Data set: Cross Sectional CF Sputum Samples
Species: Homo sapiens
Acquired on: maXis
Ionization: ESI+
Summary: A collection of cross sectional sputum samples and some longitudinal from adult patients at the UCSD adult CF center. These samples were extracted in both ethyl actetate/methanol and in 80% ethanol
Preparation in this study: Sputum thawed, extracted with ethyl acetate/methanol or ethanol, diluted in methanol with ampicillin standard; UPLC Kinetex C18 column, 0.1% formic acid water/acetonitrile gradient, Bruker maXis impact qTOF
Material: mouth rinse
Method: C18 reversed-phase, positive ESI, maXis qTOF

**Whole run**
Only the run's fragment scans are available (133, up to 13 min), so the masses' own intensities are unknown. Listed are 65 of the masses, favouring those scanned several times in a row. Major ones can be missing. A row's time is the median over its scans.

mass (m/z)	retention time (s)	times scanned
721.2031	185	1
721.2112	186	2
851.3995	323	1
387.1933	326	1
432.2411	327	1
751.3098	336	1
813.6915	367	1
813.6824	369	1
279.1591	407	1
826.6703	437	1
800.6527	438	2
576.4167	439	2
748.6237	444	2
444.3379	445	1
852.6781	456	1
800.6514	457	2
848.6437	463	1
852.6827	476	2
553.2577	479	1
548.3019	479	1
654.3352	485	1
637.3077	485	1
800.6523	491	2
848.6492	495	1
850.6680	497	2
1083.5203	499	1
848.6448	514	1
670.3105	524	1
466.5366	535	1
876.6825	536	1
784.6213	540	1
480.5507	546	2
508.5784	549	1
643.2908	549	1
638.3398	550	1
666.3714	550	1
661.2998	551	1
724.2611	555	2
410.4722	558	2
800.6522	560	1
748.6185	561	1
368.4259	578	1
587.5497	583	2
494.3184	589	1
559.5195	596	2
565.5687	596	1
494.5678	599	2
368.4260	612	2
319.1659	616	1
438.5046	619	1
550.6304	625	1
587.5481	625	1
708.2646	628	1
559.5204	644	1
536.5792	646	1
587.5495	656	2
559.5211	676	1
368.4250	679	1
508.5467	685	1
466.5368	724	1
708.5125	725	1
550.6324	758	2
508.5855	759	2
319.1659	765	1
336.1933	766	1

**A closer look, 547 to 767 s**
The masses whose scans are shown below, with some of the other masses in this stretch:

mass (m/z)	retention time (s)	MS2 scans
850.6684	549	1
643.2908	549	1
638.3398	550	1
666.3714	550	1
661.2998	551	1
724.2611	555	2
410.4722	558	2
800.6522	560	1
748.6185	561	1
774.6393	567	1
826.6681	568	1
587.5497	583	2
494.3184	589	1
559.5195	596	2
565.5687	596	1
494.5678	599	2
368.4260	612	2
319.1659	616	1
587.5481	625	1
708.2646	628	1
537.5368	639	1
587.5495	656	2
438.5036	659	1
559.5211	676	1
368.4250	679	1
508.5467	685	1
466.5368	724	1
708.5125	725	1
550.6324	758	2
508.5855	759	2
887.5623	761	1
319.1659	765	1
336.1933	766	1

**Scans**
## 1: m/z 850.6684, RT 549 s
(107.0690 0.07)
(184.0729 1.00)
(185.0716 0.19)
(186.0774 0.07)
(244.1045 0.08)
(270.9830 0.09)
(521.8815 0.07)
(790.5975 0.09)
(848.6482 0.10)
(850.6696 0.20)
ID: ether phosphatidylcholine; PC O-42:5; C50H92NO7P; [M+H]+.
Assigned peaks: 850.6696: precursor; 184.0729: C5H15NO4P+

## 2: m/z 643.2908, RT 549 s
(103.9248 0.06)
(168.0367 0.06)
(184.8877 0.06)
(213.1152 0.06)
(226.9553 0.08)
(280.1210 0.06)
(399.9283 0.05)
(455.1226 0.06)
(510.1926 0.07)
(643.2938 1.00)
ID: Tentative composition C33H50NaO7P2+. This ion alone may not settle the call.

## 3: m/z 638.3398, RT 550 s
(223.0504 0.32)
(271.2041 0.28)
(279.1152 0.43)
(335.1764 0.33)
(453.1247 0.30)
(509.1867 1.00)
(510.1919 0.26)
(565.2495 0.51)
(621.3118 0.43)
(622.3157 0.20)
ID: Tentatively CC(C)(C)c1ccc(OP2OCC3(CO2)COP(=O)(Oc2ccc(C(C)(C)C)cc2C(C)(C)C)OC3)c(C(C)(C)C)c1 (C33H50O7P2, [M+NH4]+).
Candidates for C33H50O7P2 [M+NH4]+, with the chance of each: CC(C)(C)c1ccc(OP2OCC3(CO2)COP(=O)(Oc2ccc(C(C)(C)C)cc2C(C)(C)C)OC3)c(C(C)(C)C)c1 0.52; other 0.48
Assigned peaks: 621.3118: C33H51O7P2+ (loss of NH3); 565.2495: C29H43O7P2+ (loss of C4H11N); 509.1867: C25H35O7P2+; 453.1247: C21H27O7P2+; 271.2041: C19H27O+

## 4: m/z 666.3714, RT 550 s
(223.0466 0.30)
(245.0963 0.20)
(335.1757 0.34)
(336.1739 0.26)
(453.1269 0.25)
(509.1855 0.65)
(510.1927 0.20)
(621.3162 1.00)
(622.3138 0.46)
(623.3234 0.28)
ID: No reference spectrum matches. No confident formula. Neutral losses: C2H7N to 621.3162.

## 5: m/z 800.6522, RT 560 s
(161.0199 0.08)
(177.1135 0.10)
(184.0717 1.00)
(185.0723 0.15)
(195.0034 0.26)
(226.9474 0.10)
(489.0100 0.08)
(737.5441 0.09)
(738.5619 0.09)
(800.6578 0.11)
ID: ether phosphatidylcholine; PC O-38:2; C46H90NO7P; [M+H]+.
Assigned peaks: 800.6578: precursor; 161.0199: C2H10O6P+

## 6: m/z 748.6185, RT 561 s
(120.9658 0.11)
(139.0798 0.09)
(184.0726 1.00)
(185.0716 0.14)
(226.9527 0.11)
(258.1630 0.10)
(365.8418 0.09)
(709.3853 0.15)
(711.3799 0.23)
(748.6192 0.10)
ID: Lipid: PC O-34:0 (C42H86NO7P, [M+H]+).
Assigned peaks: 748.6192: precursor; 184.0726: C5H15NO4P+

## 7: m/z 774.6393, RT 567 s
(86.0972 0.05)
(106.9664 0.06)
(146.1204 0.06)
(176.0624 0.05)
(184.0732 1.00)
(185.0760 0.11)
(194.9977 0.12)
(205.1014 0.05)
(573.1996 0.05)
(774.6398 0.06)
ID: ether phosphatidylcholine; PC O-36:1; C44H88NO7P; [M+H]+.
Assigned peaks: 774.6398: precursor; 205.1014: C16H13+; 184.0732: C5H15NO4P+; 86.0972: C5H12N+

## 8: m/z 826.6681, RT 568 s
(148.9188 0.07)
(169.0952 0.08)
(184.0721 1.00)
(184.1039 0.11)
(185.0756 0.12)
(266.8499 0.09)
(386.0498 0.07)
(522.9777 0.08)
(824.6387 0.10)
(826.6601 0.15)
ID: Probably PC O-40:3, C48H92NO7P, as [M+H]+.
Assigned peaks: 826.6601: precursor; 184.0721: C5H15NO4P+

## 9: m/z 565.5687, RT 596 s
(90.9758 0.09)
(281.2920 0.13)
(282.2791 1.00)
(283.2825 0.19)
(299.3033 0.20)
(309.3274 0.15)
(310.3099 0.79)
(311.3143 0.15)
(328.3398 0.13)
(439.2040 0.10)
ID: Tentative composition C36H73N2O2+. This spectrum alone may not be enough to confirm it.
Candidates for C36H72N2O2 [M+H]+, with the chance of each: N-[2-(hexadecanoylamino)ethyl]octadecanamide, CCCCCCCCCCCCCCCCCC(=O)NCCNC(=O)CCCCCCCCCCCCCCC 0.08; CCCCCCCCCCCCCCCC(=O)NCCN(CC)C(=O)CCCCCCCCCCCCCCC (in silico) 0.04; other 0.88
Assigned peaks: 310.3099: C20H40NO+; 309.3274: C20H41N2+; 282.2791: C18H36NO+

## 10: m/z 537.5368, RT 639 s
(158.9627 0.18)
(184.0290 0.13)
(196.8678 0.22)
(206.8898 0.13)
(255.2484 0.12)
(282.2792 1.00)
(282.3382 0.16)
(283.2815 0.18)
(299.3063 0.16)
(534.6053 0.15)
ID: Tentative composition C34H69N2O2+.

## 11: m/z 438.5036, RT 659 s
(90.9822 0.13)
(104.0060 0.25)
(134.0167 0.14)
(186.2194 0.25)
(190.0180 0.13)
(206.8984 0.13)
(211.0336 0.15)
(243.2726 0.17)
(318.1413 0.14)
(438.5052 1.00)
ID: Tentative composition C30H64N+. Some main peaks are unassigned, so the spectrum may be mixed.

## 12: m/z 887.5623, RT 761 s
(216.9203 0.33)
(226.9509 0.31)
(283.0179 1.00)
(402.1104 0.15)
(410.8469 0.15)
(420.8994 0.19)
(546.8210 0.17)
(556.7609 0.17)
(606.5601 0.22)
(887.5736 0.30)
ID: Tentatively the lipid PI 36:1 (C45H85O13P, [M+Na]+). Some main peaks are unassigned, so the spectrum may be mixed.

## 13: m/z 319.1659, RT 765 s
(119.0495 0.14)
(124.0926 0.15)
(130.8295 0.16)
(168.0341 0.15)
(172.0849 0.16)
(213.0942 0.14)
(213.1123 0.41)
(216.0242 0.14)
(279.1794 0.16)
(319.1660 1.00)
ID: Tentative composition C18H19N6+. This scan alone may not settle the call. Some main peaks are unassigned, so the spectrum may be mixed.

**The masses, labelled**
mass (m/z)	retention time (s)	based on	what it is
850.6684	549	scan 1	PC O-42:5, C50H92NO7P [M+H]+
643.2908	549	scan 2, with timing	probably [M+Na]+ of the molecule that gives 638.3398 (C33H50O7P2), usually a lab contaminant
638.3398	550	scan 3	tentatively CC(C)(C)c1ccc(OP2OCC3(CO2)COP(=O)(Oc2ccc(C(C)(C)C)cc2C(C)(C)C)OC3)c(C(C)(C)C)c1, C33H50O7P2 [M+NH4]+, usually a lab contaminant
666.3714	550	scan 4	unknown
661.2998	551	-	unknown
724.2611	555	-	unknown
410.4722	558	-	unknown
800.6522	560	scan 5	PC O-38:2, C46H90NO7P [M+H]+
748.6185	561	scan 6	PC O-34:0, C42H86NO7P [M+H]+
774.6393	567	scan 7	PC O-36:1, C44H88NO7P [M+H]+
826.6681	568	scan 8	likely PC O-40:3, C48H92NO7P [M+H]+
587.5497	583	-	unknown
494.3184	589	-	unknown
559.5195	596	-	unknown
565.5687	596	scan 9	tentatively C36H73N2O2+
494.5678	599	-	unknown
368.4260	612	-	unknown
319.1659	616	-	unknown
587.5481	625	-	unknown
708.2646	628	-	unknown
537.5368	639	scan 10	tentatively C34H69N2O2+
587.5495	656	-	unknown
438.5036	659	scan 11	tentatively C30H64N+ (the spectrum may be mixed)
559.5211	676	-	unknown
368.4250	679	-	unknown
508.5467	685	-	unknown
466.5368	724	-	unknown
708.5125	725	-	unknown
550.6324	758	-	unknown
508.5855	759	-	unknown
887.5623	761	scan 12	tentatively PI 36:1, C45H85O13P [M+Na]+ (the spectrum may be mixed)
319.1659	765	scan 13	tentatively C18H19N6+ (the spectrum may be mixed)
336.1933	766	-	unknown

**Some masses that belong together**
- At 550 s, 2 masses probably come from one molecule, tentatively CC(C)(C)c1ccc(OP2OCC3(CO2)COP(=O)(Oc2ccc(C(C)(C)C)cc2C(C)(C)C)OC3)c(C(C)(C)C)c1 (C33H50O7P2), usually a lab contaminant: 638.3398 [M+NH4]+ and 643.2908 [M+Na]+.